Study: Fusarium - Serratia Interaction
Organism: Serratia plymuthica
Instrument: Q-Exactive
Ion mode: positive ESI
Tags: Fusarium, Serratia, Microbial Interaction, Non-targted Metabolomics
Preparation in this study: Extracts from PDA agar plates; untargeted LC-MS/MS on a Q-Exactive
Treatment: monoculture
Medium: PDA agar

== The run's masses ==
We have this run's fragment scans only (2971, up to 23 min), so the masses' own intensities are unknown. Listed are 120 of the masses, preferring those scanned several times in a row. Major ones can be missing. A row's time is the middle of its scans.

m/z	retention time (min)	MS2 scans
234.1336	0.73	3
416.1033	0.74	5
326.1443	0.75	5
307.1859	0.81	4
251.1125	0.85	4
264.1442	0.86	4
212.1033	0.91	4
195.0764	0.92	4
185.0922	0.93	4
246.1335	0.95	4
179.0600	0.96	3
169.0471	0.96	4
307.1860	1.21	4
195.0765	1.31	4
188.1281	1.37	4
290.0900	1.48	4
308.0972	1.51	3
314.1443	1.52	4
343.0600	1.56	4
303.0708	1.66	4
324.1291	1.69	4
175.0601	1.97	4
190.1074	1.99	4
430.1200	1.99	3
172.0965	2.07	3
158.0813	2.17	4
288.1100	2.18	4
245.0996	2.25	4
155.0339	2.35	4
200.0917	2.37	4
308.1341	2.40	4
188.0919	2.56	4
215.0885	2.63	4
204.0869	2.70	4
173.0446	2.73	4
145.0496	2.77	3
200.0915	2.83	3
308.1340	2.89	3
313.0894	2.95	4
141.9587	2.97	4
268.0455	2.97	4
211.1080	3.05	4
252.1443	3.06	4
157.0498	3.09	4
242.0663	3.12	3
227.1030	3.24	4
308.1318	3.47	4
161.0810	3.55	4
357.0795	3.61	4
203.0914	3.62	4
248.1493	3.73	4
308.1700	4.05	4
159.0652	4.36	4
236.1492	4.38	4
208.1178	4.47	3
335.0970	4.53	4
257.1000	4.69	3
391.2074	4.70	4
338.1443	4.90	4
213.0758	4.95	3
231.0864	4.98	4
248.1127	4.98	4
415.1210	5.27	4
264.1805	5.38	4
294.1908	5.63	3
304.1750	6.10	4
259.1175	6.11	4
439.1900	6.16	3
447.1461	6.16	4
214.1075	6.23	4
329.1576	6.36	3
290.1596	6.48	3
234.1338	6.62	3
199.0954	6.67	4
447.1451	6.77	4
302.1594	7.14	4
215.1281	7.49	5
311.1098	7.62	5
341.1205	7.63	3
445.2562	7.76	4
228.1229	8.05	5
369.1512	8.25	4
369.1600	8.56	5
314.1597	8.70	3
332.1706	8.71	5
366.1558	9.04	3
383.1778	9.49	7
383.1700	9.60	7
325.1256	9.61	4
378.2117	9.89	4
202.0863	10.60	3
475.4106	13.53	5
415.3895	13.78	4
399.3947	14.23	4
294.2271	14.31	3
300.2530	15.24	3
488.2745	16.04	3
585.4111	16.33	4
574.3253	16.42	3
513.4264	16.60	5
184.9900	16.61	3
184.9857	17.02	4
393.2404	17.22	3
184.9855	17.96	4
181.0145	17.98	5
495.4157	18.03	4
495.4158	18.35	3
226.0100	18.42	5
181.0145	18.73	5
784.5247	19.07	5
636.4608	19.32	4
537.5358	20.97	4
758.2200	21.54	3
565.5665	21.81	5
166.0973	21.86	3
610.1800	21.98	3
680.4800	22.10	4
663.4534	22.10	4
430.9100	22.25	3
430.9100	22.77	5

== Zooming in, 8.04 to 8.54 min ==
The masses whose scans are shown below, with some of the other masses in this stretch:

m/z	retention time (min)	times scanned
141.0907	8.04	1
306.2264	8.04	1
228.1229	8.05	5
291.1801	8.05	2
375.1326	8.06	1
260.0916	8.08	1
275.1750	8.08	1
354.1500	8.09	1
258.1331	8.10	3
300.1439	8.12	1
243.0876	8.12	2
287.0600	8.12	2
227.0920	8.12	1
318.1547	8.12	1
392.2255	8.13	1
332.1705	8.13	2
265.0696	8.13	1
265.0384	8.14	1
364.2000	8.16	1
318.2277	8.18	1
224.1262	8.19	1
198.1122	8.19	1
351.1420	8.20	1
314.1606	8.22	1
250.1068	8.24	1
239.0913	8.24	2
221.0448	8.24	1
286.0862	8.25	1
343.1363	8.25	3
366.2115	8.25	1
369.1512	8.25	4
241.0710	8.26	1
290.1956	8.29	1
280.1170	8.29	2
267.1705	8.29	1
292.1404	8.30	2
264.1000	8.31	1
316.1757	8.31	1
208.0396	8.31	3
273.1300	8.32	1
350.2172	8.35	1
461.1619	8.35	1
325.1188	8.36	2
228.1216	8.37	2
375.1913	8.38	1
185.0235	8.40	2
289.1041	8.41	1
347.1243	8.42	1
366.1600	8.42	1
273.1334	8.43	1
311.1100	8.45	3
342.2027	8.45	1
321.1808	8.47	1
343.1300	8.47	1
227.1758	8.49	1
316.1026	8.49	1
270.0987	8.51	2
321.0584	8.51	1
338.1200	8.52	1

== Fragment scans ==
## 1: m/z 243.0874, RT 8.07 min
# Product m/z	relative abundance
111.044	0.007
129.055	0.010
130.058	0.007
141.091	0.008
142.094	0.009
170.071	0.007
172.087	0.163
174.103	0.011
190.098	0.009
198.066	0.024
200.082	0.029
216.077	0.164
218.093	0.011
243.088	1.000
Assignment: C12H10N4O2, seen as [M+H]+. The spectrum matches lumichrome, Cc1cc2nc3nc(O)nc(O)c3nc2cc1C (MSI level 2).
Peak formulas, by exact mass:
  243.088: C12H11N4O2+ precursor
  216.077: C11H10N3O2+ (HCN lost)
  200.082: C11H10N3O+ (HNCO lost)
  198.066: C11H8N3O+ (CH3NO lost)
  172.087: C10H10N3+ (C2HNO2 lost)

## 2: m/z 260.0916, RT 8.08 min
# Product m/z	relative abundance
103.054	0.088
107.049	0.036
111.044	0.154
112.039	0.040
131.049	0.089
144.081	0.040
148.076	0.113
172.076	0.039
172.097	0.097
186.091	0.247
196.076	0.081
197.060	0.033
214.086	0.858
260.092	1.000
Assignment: Likely formula C14H13NO4 ([M+H]+, ion C14H14NO4+). (p = 0.89).
Candidates for C14H13NO4 [M+H]+, with the chance of each:
  2-(furan-2-carbonylamino)-3-phenylpropanoic acid, O=C(NC(Cc1ccccc1)C(=O)O)c1ccco1 0.20
  2-(3-methyl-2,5-dioxopyrrol-1-yl)-3-phenylpropanoic acid, CC1=CC(=O)N(C(Cc2ccccc2)C(=O)O)C1=O 0.08
  none of these 0.72
Peak formulas, by exact mass:
  260.092: C14H14NO4+ precursor
  214.086: C13H12NO2+ (CH2O2 lost)
  196.076: C13H10NO+ (CH2O2 + H2O lost)
  186.091: C12H12NO+ (C2H2O3 lost)
  172.076: C11H10NO+ (C3H4O3 lost)
  148.076: C9H10NO+ (C5H4O3 lost)
  144.081: C10H10N+ (C4H4O4 lost)
  131.049: C9H7O+ (C5H7NO3 lost)
  112.039: C5H6NO2+ (C9H8O2 lost)
  111.044: C6H7O2+ (C8H7NO2 lost)
  107.049: C7H7O+ (C7H7NO3 lost)
  103.054: C8H7+ (C6H7NO4 lost)

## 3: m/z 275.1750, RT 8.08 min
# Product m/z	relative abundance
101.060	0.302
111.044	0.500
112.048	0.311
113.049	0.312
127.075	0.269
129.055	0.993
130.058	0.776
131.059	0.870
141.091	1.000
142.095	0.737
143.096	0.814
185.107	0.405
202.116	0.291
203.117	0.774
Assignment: By mass alone: 127.075 C7H11O2+, 111.044 C6H7O2+, 101.060 C5H9O2+.

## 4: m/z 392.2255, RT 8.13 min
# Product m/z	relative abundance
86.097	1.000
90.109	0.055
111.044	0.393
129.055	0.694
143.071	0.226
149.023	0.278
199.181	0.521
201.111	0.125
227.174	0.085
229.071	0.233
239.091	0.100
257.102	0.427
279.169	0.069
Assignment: By mass alone: 143.071 C7H11O3+, 86.097 C5H12N+.

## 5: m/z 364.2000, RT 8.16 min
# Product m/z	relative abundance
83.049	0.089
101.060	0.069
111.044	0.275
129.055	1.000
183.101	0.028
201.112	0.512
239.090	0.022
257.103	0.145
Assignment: By mass alone: 111.044 C6H7O2+, 101.060 C5H9O2+, 83.049 C5H7O+.

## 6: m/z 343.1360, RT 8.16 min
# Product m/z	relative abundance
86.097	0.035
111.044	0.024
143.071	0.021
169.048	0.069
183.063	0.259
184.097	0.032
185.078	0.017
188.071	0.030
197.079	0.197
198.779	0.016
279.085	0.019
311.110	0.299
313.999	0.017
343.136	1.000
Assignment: Neutral losses: CH4O to 311.110, C6H10O4 to 197.079. By mass alone: 143.071 C7H11O3+, 86.097 C5H12N+.

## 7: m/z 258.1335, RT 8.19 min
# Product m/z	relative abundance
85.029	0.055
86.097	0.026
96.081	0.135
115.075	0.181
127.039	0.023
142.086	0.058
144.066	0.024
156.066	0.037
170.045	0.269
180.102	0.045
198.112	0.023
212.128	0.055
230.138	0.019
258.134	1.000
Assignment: Ion formula C12H20NO5+; adduct and structure open. (p = 0.99).
Peak formulas, by exact mass:
  258.134: C12H20NO5+ precursor
  230.138: C11H20NO4+ (CO lost)
  212.128: C11H18NO3+ (CH2O2 lost)
  198.112: C10H16NO3+ (C2H4O2 lost)
  180.102: C10H14NO2+ (C2H6O3 lost)
  170.045: C7H8NO4+ (C5H12O lost)
  156.066: C7H10NO3+ (C5H10O2 lost)
  144.066: C6H10NO3+ (C6H10O2 lost)
  142.086: C7H12NO2+ (C5H8O3 lost)
  127.039: C6H7O3+ (C6H13NO2 lost)
  115.075: C6H11O2+ (C6H9NO3 lost)
  96.081: C6H10N+ (C6H10O5 lost)
  86.097: C5H12N+ (C7H8O5 lost)
  85.029: C4H5O2+ (C8H15NO3 lost)

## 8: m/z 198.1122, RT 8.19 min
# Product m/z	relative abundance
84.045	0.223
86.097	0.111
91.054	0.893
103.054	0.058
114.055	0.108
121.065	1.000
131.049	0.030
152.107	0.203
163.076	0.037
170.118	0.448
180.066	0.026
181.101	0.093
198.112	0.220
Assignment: Ion formula C10H16NO3+; adduct and structure open. (p = 0.98).
Peak formulas, by exact mass:
  198.112: C10H16NO3+ precursor
  170.118: C9H16NO2+ (CO lost)
  152.107: C9H14NO+ (CH2O2 lost)
  121.065: C8H9O+ (C2H7NO2 lost)
  114.055: C5H8NO2+ (C5H8O lost)
  103.054: C8H7+
  91.054: C7H7+ (C3H9NO3 lost)
  86.097: C5H12N+ (C5H4O3 lost)
  84.045: C4H6NO+ (C6H10O2 lost)

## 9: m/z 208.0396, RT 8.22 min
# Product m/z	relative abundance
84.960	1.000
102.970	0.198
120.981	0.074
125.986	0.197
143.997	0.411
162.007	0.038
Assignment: Likely calcium adduct ion: CaC7H10N3O2+. (p = 0.80)

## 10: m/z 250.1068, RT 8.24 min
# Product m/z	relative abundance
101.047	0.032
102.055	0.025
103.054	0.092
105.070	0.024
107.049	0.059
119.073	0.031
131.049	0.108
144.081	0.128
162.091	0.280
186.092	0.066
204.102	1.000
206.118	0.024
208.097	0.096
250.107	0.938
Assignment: Ion formula C13H16NO4+; adduct and structure open. (p = 1.00).
Peak formulas, by exact mass:
  250.107: C13H16NO4+ precursor
  208.097: C11H14NO3+ (C2H2O lost)
  204.102: C12H14NO2+ (CH2O2 lost)
  186.092: C12H12NO+ (CH2O2 + H2O lost)
  162.091: C10H12NO+ (C3H4O3 lost)
  144.081: C10H10N+ (C3H6O4 lost)
  131.049: C9H7O+ (C4H9NO3 lost)
  107.049: C7H7O+ (C6H9NO3 lost)
  103.054: C8H7+ (C5H9NO4 lost)

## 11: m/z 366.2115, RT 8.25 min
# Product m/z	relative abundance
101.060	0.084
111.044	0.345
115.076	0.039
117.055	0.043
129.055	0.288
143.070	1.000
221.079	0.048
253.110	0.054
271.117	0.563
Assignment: Tentative composition C16H32NO8+. (p = 0.61).
Peak formulas, by exact mass:
  271.117: C13H19O6+
  143.070: C7H11O3+
  129.055: C6H9O3+
  117.055: C5H9O3+
  111.044: C6H7O2+
  101.060: C5H9O2+

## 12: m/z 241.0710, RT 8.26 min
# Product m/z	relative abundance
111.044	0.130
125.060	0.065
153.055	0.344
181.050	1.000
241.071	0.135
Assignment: Likely formula C11H12O6 ([M+H]+, ion C11H13O6+). (p = 0.73).
Peak formulas, by exact mass:
  241.071: C11H13O6+ precursor
  181.050: C9H9O4+ (C2H4O2 lost)
  153.055: C8H9O3+ (C3H4O3 lost)
  125.060: C7H9O2+ (C4H4O4 lost)
  111.044: C6H7O2+ (C5H6O4 lost)

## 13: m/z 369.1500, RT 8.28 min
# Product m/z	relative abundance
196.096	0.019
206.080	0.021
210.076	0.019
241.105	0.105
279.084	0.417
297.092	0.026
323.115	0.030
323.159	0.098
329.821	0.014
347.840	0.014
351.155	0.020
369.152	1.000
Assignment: Likely formula C16H26O8 ([M+Na]+, ion C16H26NaO8+). This scan alone may not settle the call. (p = 0.81).
Candidates for C16H26O8 [M+Na]+, with the chance of each:
  6-[4-(5-carboxypentanoyloxy)butoxy]-6-oxohexanoic acid, O=C(O)CCCCC(=O)OCCCCOC(=O)CCCCC(=O)O 0.15
  none of these 0.85
Peak formulas, by exact mass:
  369.152: C16H26NaO8+ precursor
  279.084: C12H16NaO6+ (C4H10O2 lost)
  241.105: C10H18NaO5+ (C6H8O3 lost)

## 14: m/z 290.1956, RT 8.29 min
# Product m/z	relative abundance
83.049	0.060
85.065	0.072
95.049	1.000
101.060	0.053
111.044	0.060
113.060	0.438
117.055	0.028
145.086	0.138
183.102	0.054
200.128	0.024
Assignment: Tentative composition C14H28NO5+. (p = 0.81).
Peak formulas, by exact mass:
  145.086: C7H13O3+ (C7H15NO2 lost)
  113.060: C6H9O2+ (C8H19NO3 lost)
  111.044: C6H7O2+
  101.060: C5H9O2+ (C9H19NO3 lost)
  95.049: C6H7O+
  85.065: C5H9O+
  83.049: C5H7O+

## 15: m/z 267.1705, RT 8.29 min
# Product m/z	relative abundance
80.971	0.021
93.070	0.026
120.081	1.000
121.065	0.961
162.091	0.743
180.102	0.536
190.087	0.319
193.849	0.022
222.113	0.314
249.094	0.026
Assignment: Ion formula C14H23N2O3+; adduct and structure open. (p = 0.99).
Peak formulas, by exact mass:
  222.113: C12H16NO3+ (C2H7N lost)
  190.087: C11H12NO2+
  180.102: C10H14NO2+ (C4H9NO lost)
  162.091: C10H12NO+ (C4H11NO2 lost)
  121.065: C8H9O+ (C6H14N2O2 lost)
  120.081: C8H10N+ (C6H13NO3 lost)

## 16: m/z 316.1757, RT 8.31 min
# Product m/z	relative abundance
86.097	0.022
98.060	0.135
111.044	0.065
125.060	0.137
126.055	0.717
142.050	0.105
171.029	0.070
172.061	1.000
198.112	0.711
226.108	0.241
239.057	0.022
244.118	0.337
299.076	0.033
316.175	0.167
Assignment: Ion formula C15H26NO6+; adduct and structure open. (p = 0.98).
Peak formulas, by exact mass:
  316.175: C15H26NO6+ precursor
  244.118: C11H18NO5+ (C4H8O lost)
  226.108: C11H16NO4+ (C4H10O2 lost)
  198.112: C10H16NO3+ (C5H10O3 lost)
  172.061: C7H10NO4+ (C8H16O2 lost)
  171.029: C7H7O5+ (C8H19NO lost)
  142.050: C6H8NO3+ (C9H18O3 lost)
  126.055: C6H8NO2+ (C9H18O4 lost)
  125.060: C7H9O2+ (C8H17NO4 lost)
  111.044: C6H7O2+
  98.060: C5H8NO+

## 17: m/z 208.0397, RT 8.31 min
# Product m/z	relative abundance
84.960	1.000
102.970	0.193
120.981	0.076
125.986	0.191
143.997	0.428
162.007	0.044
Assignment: Likely calcium adduct ion: CaC7H10N3O2+. (p = 0.80)

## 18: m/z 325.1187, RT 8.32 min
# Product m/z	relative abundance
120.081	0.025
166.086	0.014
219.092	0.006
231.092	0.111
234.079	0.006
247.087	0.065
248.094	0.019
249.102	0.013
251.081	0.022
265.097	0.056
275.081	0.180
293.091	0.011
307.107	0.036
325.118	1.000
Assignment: Likely formula C18H16N2O4 ([M+H]+, ion C18H17N2O4+). (p = 0.84).
Peak formulas, by exact mass:
  325.118: C18H17N2O4+ precursor
  307.107: C18H15N2O3+ (H2O lost)
  293.091: C17H13N2O3+ (CH4O lost)
  275.081: C17H11N2O2+
  265.097: C16H13N2O2+ (C2H4O2 lost)
  251.081: C15H11N2O2+ (C3H6O2 lost)
  249.102: C16H13N2O+ (C2H4O3 lost)
  248.094: C16H12N2O+•
  247.087: C16H11N2O+ (C2H6O3 lost)
  231.092: C16H11N2+ (C2H6O4 lost)
  166.086: C9H12NO2+ (C9H5NO2 lost)
  120.081: C8H10N+

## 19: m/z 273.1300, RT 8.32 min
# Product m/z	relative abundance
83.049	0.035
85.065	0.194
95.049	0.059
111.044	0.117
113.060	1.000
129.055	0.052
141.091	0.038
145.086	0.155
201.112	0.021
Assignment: By mass alone: 85.065 C5H9O+. Tentative formulas, best first: C8H21N2O8+ 0.12.

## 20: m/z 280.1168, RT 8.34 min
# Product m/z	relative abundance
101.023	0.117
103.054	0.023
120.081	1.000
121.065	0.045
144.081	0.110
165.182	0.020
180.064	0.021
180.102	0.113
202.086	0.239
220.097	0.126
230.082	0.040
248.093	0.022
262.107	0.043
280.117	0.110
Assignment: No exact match. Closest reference: 3-hydroxypentanoyl phenylalanine, CCC(O)CC(=O)NC(Cc1ccccc1)C(=O)O ([M+H]+ 266.1387), shifted by +13.9793 (+O -H2). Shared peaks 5, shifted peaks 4. So [M+H]+ of C14H17NO5. Suggests CH2 oxidized to a carbonyl. The formula is firmer than the structure.
Peak formulas, by exact mass:
  280.117: C14H18NO5+ precursor
  248.093: C13H14NO4+ (CH4O lost)
  220.097: C12H14NO3+ (C2H4O2 lost)
  202.086: C12H12NO2+ (C2H6O3 lost)
  180.102: C10H14NO2+ (C4H4O3 lost)
  121.065: C8H9O+ (C6H9NO4 lost)
  120.081: C8H10N+ (C6H8O5 lost)
  103.054: C8H7+ (C6H11NO5 lost)
  101.023: C4H5O3+ (C10H13NO2 lost)

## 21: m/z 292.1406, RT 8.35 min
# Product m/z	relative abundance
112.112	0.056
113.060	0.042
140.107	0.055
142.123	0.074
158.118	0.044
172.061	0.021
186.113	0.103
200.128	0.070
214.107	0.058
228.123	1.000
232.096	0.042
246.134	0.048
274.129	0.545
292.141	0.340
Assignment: By mass alone: 142.123 C8H16NO+, 112.112 C7H14N+. Tentative formulas, best first: C12H22NO7+ 0.38. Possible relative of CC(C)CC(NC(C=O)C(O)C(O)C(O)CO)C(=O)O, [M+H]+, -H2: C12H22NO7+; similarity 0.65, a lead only.

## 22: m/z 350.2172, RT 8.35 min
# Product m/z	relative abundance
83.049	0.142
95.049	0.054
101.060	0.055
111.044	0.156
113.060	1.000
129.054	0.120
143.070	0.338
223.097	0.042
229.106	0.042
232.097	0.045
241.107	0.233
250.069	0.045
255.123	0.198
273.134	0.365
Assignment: Likely formula C16H28O7 ([M+NH4]+, ion C16H32NO7+). (p = 0.98).
Peak formulas, by exact mass:
  273.134: C13H21O6+
  255.123: C13H19O5+
  143.070: C7H11O3+
  129.054: C6H9O3+
  113.060: C6H9O2+
  111.044: C6H7O2+
  101.060: C5H9O2+
  95.049: C6H7O+
  83.049: C5H7O+

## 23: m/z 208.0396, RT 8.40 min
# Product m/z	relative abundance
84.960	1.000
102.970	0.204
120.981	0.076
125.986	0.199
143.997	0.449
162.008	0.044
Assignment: Likely calcium adduct ion: CaC7H10N3O2+. (p = 0.80)

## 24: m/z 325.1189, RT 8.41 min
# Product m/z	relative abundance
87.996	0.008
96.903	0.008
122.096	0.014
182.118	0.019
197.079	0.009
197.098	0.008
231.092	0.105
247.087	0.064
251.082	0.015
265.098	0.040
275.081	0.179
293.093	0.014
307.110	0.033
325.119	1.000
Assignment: Likely formula C18H16N2O4 ([M+H]+, ion C18H17N2O4+). (p = 0.81).
Peak formulas, by exact mass:
  325.119: C18H17N2O4+ precursor
  293.093: C17H13N2O3+ (CH4O lost)
  275.081: C17H11N2O2+
  265.098: C16H13N2O2+ (C2H4O2 lost)
  251.082: C15H11N2O2+ (C3H6O2 lost)
  247.087: C16H11N2O+ (C2H6O3 lost)
  231.092: C16H11N2+ (C2H6O4 lost)
  122.096: C8H12N+

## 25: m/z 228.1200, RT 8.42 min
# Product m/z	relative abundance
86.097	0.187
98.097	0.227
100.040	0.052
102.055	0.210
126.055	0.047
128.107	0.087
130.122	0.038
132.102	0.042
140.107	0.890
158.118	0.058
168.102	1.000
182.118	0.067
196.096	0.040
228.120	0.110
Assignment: By mass alone: 158.118 C8H16NO2+, 128.107 C7H14NO+, 102.055 C4H8NO2+, 98.097 C6H12N+, 86.097 C5H12N+.

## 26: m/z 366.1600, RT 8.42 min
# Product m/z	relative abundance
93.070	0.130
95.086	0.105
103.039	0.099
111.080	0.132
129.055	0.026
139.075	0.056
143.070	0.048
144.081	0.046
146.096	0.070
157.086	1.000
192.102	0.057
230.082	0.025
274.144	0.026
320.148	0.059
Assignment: By mass alone: 157.086 C8H13O3+, 146.096 C10H12N+, 111.080 C7H11O+, 103.039 C4H7O3+, 95.086 C7H11+, 93.070 C7H9+.

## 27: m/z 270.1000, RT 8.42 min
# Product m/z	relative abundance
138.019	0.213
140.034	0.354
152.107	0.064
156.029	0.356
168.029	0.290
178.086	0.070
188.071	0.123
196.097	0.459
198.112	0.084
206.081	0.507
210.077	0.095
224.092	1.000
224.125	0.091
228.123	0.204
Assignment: Unassigned.

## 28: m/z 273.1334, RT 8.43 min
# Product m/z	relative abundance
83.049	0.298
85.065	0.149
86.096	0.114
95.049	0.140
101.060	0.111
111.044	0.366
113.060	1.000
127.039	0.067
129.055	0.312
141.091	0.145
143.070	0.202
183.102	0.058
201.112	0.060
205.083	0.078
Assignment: C13H21O6+ fits the precursor's mass; [M+H]+ of C13H20O6. Structure not assigned.
Peak formulas, by exact mass:
  201.112: C10H17O4+ (C3H4O2 lost)
  183.102: C10H15O3+ (C3H6O3 lost)
  143.070: C7H11O3+ (C6H10O3 lost)
  141.091: C8H13O2+ (C5H8O4 lost)
  129.055: C6H9O3+ (C7H12O3 lost)
  127.039: C6H7O3+ (C7H14O3 lost)
  113.060: C6H9O2+ (C7H12O4 lost)
  111.044: C6H7O2+ (C7H14O4 lost)
  101.060: C5H9O2+ (C8H12O4 lost)
  95.049: C6H7O+ (C7H14O5 lost)
  85.065: C5H9O+ (C8H12O5 lost)
  83.049: C5H7O+ (C8H14O5 lost)

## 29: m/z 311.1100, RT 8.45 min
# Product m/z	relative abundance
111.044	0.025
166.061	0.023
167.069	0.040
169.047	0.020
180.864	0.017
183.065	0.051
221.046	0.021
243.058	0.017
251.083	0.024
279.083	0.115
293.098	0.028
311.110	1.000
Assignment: Tentative composition C13H20NaO7+. (p = 0.83).
Peak formulas, by exact mass:
  311.110: C13H20NaO7+ precursor
  279.083: C12H16NaO6+ (CH4O lost)
  183.065: C9H11O4+ (C4H9NaO3 lost)
  169.047: C6H10NaO4+ (C7H10O3 lost)
  167.069: C7H12NaO3+ (C6H8O4 lost)
  111.044: C6H7O2+

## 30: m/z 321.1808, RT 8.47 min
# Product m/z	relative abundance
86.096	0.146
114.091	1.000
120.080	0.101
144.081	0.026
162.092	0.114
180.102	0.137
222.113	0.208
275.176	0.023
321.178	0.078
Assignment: Likely formula C17H24N2O4 ([M+H]+, ion C17H25N2O4+). (p = 0.73).
Peak formulas, by exact mass:
  321.178: C17H25N2O4+ precursor
  222.113: C12H16NO3+ (C5H9NO lost)
  180.102: C10H14NO2+ (C7H11NO2 lost)
  162.092: C10H12NO+ (C7H13NO3 lost)
  120.080: C8H10N+
  114.091: C6H12NO+
  86.096: C5H12N+

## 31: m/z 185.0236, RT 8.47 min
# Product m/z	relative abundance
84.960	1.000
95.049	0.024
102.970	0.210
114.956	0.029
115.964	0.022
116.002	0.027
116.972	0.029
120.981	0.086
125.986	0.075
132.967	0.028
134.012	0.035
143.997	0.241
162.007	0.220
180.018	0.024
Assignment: Likely calcium adduct ion: CaC5H9N2O3+. (p = 0.93)

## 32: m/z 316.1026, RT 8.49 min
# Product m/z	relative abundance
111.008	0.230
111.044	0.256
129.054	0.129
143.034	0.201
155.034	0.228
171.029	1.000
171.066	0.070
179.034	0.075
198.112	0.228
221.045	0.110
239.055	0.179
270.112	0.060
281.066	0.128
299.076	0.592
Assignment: Ion formula C13H18NO8+; adduct and structure open. (p = 1.00).
Peak formulas, by exact mass:
  299.076: C13H15O8+ (NH3 lost)
  281.066: C13H13O7+ (H2O + NH3 lost)
  239.055: C11H11O6+ (C2H7NO2 lost)
  221.045: C11H9O5+
  198.112: C10H16NO3+ (C3H2O5 lost)
  179.034: C9H7O4+ (C4H11NO4 lost)
  171.066: C8H11O4+ (C5H7NO4 lost)
  171.029: C7H7O5+ (C6H11NO3 lost)
  155.034: C7H7O4+ (C6H11NO4 lost)
  143.034: C6H7O4+ (C7H11NO4 lost)
  129.054: C6H9O3+ (C7H9NO5 lost)
  111.044: C6H7O2+
  111.008: C5H3O3+

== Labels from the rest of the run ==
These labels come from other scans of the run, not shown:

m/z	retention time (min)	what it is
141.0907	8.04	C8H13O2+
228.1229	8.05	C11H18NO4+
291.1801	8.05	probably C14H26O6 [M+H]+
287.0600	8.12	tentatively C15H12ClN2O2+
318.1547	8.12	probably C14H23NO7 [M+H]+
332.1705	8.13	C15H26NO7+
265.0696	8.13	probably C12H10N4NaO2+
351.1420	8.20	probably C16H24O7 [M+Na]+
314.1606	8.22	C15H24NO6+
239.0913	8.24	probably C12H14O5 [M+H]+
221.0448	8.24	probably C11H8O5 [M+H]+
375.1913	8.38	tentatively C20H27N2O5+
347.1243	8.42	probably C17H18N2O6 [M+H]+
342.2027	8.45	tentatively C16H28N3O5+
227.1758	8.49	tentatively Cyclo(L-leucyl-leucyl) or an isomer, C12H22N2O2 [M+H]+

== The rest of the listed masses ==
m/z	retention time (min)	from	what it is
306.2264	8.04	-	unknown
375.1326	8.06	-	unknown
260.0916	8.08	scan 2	probably C14H13NO4 [M+H]+
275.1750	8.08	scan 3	unknown
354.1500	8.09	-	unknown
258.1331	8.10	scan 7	C12H20NO5+
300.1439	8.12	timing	probably [M+H-H2O]+ of the molecule that gives 318.1547 (C14H23NO7)
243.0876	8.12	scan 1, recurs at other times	putatively lumichrome, C12H10N4O2 [M+H]+ (perhaps background, or a peak's tail)
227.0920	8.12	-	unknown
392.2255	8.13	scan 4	unknown
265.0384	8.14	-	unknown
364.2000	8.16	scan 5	unknown
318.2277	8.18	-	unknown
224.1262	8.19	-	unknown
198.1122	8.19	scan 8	C10H16NO3+
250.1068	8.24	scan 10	C13H16NO4+
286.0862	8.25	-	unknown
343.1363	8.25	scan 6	unknown
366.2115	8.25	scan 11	tentatively C16H32NO8+
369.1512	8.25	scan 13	probably C16H26O8 [M+Na]+
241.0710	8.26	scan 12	probably C11H12O6 [M+H]+
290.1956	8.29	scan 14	tentatively C14H28NO5+
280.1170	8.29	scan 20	probably C14H17NO5 [M+H]+
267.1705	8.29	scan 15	C14H23N2O3+
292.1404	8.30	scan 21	unknown
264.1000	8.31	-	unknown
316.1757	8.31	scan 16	C15H26NO6+
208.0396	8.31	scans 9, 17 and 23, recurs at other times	probably a calcium adduct ion (perhaps background, or a peak's tail)
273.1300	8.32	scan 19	unknown
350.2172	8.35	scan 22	probably C16H28O7 [M+NH4]+
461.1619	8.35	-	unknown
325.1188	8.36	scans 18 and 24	probably C18H16N2O4 [M+H]+
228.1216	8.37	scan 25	unknown
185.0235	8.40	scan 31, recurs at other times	probably a calcium adduct ion (perhaps background, or a peak's tail)
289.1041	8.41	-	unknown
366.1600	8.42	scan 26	unknown
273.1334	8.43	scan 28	probably C13H20O6 [M+H]+
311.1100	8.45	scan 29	tentatively C13H20NaO7+
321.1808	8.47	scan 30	probably C17H24N2O4 [M+H]+
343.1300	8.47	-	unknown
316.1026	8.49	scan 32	C13H18NO8+
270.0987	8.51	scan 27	unknown
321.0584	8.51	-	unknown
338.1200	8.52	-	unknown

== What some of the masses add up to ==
- At 8.12 min, 2 masses probably come from one molecule, C14H23NO7: 318.1547 [M+H]+ and 300.1439 [M+H-H2O]+.